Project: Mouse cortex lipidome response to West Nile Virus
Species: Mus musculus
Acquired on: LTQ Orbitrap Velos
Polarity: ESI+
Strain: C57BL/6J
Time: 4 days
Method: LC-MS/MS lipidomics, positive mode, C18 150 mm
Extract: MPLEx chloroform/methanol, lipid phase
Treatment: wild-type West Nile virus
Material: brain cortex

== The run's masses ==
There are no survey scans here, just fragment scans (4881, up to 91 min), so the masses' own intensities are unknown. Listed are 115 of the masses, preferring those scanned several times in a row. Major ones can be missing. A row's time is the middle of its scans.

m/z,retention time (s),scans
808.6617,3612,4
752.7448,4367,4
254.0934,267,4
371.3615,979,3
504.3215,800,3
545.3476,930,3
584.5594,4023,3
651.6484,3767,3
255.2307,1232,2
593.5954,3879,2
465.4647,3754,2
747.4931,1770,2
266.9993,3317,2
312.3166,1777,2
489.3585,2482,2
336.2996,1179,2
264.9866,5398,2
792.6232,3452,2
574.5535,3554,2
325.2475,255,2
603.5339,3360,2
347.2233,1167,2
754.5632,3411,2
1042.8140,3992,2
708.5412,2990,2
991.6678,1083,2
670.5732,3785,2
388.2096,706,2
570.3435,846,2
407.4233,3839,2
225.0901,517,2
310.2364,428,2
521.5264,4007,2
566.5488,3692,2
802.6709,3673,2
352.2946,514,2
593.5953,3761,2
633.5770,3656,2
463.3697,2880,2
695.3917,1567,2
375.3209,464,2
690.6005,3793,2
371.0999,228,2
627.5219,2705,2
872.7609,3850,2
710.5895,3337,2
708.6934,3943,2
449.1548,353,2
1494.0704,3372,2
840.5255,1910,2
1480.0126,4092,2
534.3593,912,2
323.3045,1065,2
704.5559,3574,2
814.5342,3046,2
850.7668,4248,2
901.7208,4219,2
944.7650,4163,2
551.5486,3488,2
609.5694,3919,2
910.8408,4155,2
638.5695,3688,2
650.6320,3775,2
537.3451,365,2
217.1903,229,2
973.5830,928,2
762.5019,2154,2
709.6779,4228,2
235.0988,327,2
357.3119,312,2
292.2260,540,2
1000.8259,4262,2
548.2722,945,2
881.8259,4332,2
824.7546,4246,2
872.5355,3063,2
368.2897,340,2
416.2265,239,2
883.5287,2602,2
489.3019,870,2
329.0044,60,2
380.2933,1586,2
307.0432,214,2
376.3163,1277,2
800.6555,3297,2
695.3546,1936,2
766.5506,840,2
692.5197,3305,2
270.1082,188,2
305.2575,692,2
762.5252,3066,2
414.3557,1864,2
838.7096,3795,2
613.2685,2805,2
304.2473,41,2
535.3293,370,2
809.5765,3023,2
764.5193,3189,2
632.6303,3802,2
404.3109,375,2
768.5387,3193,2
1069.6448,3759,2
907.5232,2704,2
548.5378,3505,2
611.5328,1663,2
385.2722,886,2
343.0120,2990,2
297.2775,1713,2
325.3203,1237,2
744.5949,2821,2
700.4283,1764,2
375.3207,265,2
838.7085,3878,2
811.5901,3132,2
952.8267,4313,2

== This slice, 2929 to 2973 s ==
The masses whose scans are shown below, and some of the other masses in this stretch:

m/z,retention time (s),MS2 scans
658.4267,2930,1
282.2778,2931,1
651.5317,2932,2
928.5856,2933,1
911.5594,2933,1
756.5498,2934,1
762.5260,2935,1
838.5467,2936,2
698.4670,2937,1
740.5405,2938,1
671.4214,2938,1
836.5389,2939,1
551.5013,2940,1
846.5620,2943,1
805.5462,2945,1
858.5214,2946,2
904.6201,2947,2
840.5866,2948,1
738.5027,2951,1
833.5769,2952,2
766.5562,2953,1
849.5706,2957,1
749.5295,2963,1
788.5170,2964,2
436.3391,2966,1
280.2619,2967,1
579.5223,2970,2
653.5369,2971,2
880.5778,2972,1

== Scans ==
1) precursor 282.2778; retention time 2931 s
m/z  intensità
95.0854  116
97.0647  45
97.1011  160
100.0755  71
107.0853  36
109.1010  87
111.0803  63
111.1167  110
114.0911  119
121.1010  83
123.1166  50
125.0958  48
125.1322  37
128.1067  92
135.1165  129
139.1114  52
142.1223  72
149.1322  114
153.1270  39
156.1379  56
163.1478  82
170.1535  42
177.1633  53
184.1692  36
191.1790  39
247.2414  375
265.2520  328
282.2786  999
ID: Tentatively the lipid FA 18:1 amide (C18H35NO, [M+H]+).
Fragment ions:
282.2786 C18H36NO+ (precursor)
265.2520 C18H33O+
247.2414 C18H31+
184.1692 C11H22NO+
170.1535 C10H20NO+
156.1379 C9H18NO+
153.1270 C10H17O+
149.1322 C11H17+
142.1223 C8H16NO+
139.1114 C9H15O+
135.1165 C10H15+
128.1067 C7H14NO+
125.1322 C9H17+
125.0958 C8H13O+
123.1166 C9H15+
121.1010 C9H13+
114.0911 C6H12NO+
111.1167 C8H15+
111.0803 C7H11O+
109.1010 C8H13+
107.0853 C8H11+
100.0755 C5H10NO+
97.1011 C7H13+
97.0647 C6H9O+
95.0854 C7H11+

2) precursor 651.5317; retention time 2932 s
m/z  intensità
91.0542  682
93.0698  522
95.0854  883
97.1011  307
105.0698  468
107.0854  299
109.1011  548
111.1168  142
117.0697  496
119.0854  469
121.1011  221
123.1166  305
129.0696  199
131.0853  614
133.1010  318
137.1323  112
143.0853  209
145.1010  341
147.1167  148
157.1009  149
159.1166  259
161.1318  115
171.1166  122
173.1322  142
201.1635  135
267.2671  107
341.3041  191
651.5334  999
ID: The ion is C43H71O4+. Class: Glycerolipids.
Fragment ions:
651.5334 C43H71O4+ (precursor)
341.3041 C21H41O3+
267.2671 C18H35O+
201.1635 C15H21+
173.1322 C13H17+
171.1166 C13H15+
161.1318 C12H17+
159.1166 C12H15+
157.1009 C12H13+
147.1167 C11H15+
145.1010 C11H13+
143.0853 C11H11+
137.1323 C10H17+
133.1010 C10H13+
131.0853 C10H11+
129.0696 C10H9+
123.1166 C9H15+
121.1011 C9H13+
119.0854 C9H11+
117.0697 C9H9+
111.1168 C8H15+
109.1011 C8H13+
107.0854 C8H11+
105.0698 C8H9+
97.1011 C7H13+
95.0854 C7H11+
93.0698 C7H9+
91.0542 C7H7+

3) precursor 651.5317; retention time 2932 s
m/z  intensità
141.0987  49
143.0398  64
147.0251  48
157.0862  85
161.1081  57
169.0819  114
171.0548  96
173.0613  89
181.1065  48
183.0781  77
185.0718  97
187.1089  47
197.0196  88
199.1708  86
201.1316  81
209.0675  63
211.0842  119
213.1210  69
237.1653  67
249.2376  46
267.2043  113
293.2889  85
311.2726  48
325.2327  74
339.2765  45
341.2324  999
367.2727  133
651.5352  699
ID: The ion is C43H71O4+. A better scan would help confirm this. Much of the strong signal is not assigned to this ion.

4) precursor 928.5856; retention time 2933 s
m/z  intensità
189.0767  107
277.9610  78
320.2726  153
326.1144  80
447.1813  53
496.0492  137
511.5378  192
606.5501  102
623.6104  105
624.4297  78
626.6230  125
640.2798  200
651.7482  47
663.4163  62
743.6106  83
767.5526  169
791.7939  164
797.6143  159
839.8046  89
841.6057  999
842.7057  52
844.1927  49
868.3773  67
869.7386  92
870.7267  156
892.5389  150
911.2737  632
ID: Tentative composition C49H87NO13P+.

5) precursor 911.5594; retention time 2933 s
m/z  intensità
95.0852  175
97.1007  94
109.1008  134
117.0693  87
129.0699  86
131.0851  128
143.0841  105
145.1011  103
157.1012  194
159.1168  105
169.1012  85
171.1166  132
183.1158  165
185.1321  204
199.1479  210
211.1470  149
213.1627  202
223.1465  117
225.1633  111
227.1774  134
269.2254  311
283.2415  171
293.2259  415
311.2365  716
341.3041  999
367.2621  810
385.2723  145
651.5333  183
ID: Likely formula C49H83O13P ([M+H]+, ion C49H84O13P+). Class: Glycerophospholipids.
Fragment ions:
367.2621 C25H35O2+
341.3041 C21H41O3+
311.2365 C22H31O+
293.2259 C22H29+
283.2415 C21H31+
269.2254 C20H29+
225.1633 C17H21+
213.1627 C16H21+
211.1470 C16H19+
199.1479 C15H19+
185.1321 C14H17+
183.1158 C14H15+
171.1166 C13H15+
169.1012 C13H13+
159.1168 C12H15+
157.1012 C12H13+
145.1011 C11H13+
131.0851 C10H11+
129.0699 C10H9+
117.0693 C9H9+
109.1008 C8H13+
97.1007 C7H13+
95.0852 C7H11+

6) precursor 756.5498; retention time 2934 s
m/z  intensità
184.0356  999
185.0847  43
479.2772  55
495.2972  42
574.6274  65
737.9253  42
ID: Probably PC 34:3, C42H78NO8P, as [M+H]+.
Fragment ions:
479.2772 C23H44O8P+
184.0356 C4H11NO5P+

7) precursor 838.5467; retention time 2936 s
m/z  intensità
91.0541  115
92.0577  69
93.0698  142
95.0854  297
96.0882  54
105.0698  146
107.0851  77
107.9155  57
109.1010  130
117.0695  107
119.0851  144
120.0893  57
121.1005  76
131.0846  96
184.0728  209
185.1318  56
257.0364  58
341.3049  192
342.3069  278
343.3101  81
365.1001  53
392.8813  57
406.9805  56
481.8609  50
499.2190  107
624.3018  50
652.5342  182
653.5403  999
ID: Tentatively the lipid PS 40:6 (C46H78NO10P, [M+H]+). What was isolated is the M+2 isotope of that ion.

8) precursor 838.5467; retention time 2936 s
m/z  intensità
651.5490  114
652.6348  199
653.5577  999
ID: Tentatively the lipid PS 40:6 (C46H78NO10P, [M+H]+). What was isolated is the M+2 isotope of that ion.

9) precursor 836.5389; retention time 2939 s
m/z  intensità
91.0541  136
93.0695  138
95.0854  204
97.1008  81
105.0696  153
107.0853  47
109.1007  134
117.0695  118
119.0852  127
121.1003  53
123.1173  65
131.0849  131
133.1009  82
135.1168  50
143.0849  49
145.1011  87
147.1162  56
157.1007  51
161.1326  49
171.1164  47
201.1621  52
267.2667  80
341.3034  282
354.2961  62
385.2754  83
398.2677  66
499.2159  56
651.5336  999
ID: Level 3: PS 40:6 | C46H78NO10P | [M+H]+.
Fragment ions:
341.3034 C21H41O3+
267.2667 C18H35O+
171.1164 C13H15+
161.1326 C12H17+
157.1007 C12H13+
147.1162 C11H15+
145.1011 C11H13+
143.0849 C11H11+
135.1168 C10H15+
133.1009 C10H13+
131.0849 C10H11+
123.1173 C9H15+
121.1003 C9H13+
119.0852 C9H11+
117.0695 C9H9+
109.1007 C8H13+
107.0853 C8H11+
105.0696 C8H9+
97.1008 C7H13+
95.0854 C7H11+
93.0695 C7H9+
91.0541 C7H7+

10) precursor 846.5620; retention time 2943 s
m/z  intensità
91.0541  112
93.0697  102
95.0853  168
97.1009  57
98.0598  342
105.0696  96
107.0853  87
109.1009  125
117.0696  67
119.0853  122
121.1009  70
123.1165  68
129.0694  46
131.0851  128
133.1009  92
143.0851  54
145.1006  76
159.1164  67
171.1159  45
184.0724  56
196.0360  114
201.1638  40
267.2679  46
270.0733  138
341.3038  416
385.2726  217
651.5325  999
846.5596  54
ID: By mass alone: 159.1164 C12H15+, 145.1006 C11H13+, 143.0851 C11H11+, 133.1009 C10H13+, 131.0851 C10H11+, 123.1165 C9H15+, 121.1009 C9H13+, 119.0853 C9H11+, 117.0696 C9H9+, 109.1009 C8H13+, 107.0853 C8H11+, 105.0696 C8H9+, 98.0598 C5H8NO+, 97.1009 C7H13+, 95.0853 C7H11+, 93.0697 C7H9+, 91.0541 C7H7+. Formula: undetermined. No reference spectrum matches.

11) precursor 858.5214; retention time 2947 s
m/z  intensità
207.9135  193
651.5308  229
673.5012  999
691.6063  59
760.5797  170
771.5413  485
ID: Likely formula C46H78NO10P ([M+Na]+, ion C46H78NNaO10P+). Class: Glycerophospholipids. A better scan would help confirm this.

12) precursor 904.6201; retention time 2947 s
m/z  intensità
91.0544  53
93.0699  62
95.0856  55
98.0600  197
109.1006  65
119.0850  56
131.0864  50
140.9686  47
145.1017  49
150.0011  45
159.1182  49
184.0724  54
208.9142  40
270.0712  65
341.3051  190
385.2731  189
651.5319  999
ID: By mass alone: 119.0850 C9H11+, 109.1006 C8H13+, 98.0600 C5H8NO+, 95.0856 C7H11+, 93.0699 C7H9+, 91.0544 C7H7+. Formula: undetermined. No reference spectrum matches.

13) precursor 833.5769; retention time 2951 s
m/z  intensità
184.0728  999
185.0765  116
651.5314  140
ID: Tentatively the lipid PE 42:8 (C47H78NO8P, [M+NH4]+). A better scan would help confirm this.
Fragment ions:
184.0728 C5H15NO4P+

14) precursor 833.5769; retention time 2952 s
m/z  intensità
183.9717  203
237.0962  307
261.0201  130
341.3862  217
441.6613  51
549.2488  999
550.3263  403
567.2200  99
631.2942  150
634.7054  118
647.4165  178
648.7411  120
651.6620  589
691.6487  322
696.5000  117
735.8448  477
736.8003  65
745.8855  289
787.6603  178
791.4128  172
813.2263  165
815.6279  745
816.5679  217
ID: Tentative composition C47H82N2O8P+. A better scan would help confirm this.

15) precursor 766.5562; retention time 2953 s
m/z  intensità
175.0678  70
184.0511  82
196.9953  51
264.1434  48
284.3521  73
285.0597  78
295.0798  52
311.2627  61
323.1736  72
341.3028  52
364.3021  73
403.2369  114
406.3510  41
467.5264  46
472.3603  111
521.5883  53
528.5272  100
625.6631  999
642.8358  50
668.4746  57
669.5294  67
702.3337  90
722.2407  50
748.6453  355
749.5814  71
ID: Tentative composition C40H81NO10P+. Much of the strong signal is not assigned to this ion.

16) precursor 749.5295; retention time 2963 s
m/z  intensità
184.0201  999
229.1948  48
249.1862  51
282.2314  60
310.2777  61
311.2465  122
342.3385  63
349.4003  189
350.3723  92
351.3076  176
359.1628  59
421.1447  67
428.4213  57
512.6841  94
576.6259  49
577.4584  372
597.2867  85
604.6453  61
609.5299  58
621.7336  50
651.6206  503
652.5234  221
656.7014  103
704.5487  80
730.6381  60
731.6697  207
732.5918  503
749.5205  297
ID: Tentative composition C40H78O10P+.

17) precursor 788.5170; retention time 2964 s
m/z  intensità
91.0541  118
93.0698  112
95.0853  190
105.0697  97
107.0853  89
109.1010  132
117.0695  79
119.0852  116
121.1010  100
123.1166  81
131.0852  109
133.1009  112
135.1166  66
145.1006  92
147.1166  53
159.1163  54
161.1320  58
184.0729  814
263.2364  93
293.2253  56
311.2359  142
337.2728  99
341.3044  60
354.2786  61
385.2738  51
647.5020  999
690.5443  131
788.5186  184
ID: The ion is C45H75NO8P+. Class: Glycerophospholipids.
Fragment ions:
788.5186 C45H75NO8P+ (precursor)
690.5443 C45H72NO4+
647.5020 C43H67O4+
385.2738 C25H37O3+
354.2786 C24H36NO+
341.3044 C21H41O3+
337.2728 C21H37O3+
311.2359 C22H31O+
293.2253 C22H29+
263.2364 C18H31O+
184.0729 C5H15NO4P+
161.1320 C12H17+
159.1163 C12H15+
147.1166 C11H15+
145.1006 C11H13+
135.1166 C10H15+
133.1009 C10H13+
131.0852 C10H11+
123.1166 C9H15+
121.1010 C9H13+
119.0852 C9H11+
117.0695 C9H9+
109.1010 C8H13+
107.0853 C8H11+
105.0697 C8H9+
95.0853 C7H11+
93.0698 C7H9+
91.0541 C7H7+

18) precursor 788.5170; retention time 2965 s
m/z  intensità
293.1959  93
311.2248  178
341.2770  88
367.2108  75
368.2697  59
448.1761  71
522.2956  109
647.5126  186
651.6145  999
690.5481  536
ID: Tentative composition C43H76NNaO8P+.

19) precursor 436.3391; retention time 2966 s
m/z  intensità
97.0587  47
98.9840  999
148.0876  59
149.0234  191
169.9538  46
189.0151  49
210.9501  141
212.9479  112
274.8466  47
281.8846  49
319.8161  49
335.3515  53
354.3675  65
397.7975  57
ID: Tentative composition C26H46NO4+. Much of the strong signal is not assigned to this ion.

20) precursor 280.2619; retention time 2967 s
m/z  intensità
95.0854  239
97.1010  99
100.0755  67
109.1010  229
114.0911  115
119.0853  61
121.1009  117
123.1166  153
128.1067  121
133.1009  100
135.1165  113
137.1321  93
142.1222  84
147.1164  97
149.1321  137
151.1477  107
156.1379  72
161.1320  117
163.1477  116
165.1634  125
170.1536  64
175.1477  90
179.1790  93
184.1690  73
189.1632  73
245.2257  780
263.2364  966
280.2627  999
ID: Probably FA 18:2 amide, C18H33NO, as [M+H]+.
Fragment ions:
280.2627 C18H34NO+ (precursor)
263.2364 C18H31O+
245.2257 C18H29+
184.1690 C11H22NO+
179.1790 C13H23+
170.1536 C10H20NO+
165.1634 C12H21+
163.1477 C12H19+
156.1379 C9H18NO+
151.1477 C11H19+
149.1321 C11H17+
147.1164 C11H15+
142.1222 C8H16NO+
137.1321 C10H17+
135.1165 C10H15+
133.1009 C10H13+
128.1067 C7H14NO+
123.1166 C9H15+
121.1009 C9H13+
119.0853 C9H11+
114.0911 C6H12NO+
109.1010 C8H13+
100.0755 C5H10NO+
97.1010 C7H13+
95.0854 C7H11+

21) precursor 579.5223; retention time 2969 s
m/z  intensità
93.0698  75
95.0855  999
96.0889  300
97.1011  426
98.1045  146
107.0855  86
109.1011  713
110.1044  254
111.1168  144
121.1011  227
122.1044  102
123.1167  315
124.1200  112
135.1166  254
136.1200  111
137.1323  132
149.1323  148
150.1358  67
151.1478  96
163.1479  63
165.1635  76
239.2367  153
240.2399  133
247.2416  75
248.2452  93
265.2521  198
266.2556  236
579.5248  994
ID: By mass alone: 165.1635 C12H21+, 163.1479 C12H19+, 151.1478 C11H19+, 149.1323 C11H17+, 137.1323 C10H17+, 135.1166 C10H15+, 123.1167 C9H15+, 121.1011 C9H13+, 111.1168 C8H15+, 109.1011 C8H13+, 107.0855 C8H11+, 97.1011 C7H13+, 95.0855 C7H11+, 93.0698 C7H9+. Formula candidates: C39H67N2O+ 0.13. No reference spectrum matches.

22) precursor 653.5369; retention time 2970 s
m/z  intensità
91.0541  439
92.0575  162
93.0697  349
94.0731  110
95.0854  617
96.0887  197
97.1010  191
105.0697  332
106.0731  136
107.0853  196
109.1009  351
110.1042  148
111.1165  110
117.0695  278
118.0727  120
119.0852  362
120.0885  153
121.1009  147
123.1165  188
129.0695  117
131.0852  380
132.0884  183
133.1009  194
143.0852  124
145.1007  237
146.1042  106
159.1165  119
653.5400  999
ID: By mass alone: 159.1165 C12H15+, 145.1007 C11H13+, 143.0852 C11H11+, 133.1009 C10H13+, 131.0852 C10H11+, 129.0695 C10H9+, 123.1165 C9H15+, 121.1009 C9H13+, 119.0852 C9H11+, 117.0695 C9H9+, 111.1165 C8H15+, 109.1009 C8H13+, 107.0853 C8H11+, 105.0697 C8H9+, 97.1010 C7H13+, 95.0854 C7H11+, 93.0697 C7H9+, 91.0541 C7H7+. Commonly read as 91.0541 (benzyl or tropylium), though other structures fit. Formula: undetermined. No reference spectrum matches.

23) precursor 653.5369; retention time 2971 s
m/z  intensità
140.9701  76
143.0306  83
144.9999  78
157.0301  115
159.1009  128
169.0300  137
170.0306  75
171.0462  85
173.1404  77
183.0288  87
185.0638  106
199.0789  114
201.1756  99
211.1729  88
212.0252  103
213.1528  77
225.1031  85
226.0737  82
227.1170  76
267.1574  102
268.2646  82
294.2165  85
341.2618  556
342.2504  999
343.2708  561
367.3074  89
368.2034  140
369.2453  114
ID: Tentative composition C43H71O4+. What was isolated is the M+2 isotope of that ion.

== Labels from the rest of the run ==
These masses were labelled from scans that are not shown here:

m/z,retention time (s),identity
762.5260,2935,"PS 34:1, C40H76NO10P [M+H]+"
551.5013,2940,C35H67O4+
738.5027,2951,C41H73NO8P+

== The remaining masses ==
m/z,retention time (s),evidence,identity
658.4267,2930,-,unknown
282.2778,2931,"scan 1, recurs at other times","tentatively FA 18:1 amide, C18H35NO [M+H]+, usually a lab contaminant (perhaps background, or a peak's tail)"
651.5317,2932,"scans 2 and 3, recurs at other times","C43H71O4+ (perhaps background, or a peak's tail)"
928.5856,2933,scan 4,tentatively C49H87NO13P+
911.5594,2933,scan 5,probably C49H83O13P [M+H]+
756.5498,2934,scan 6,"likely PC 34:3, C42H78NO8P [M+H]+"
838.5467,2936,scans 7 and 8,perhaps an isotope peak of C46H79NO10P+
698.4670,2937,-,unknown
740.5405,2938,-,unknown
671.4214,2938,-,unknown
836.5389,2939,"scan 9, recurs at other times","PS 40:6, C46H78NO10P [M+H]+ (perhaps background, or a peak's tail)"
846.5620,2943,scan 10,unknown
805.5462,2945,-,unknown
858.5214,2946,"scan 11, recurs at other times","probably C46H78NO10P [M+Na]+ (perhaps background, or a peak's tail)"
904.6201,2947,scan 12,unknown
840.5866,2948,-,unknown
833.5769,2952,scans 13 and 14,"tentatively PE 42:8, C47H78NO8P [M+NH4]+"
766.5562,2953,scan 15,tentatively C40H81NO10P+ (the spectrum may be mixed)
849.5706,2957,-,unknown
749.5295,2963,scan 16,tentatively C40H78O10P+
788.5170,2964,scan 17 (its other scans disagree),C45H75NO8P+
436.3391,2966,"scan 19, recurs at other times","tentatively C26H46NO4+ (the spectrum may be mixed) (perhaps background, or a peak's tail)"
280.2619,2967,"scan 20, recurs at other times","likely FA 18:2 amide, C18H33NO [M+H]+ (perhaps background, or a peak's tail)"
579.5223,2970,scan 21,unknown
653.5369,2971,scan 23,perhaps an isotope peak of C43H71O4+
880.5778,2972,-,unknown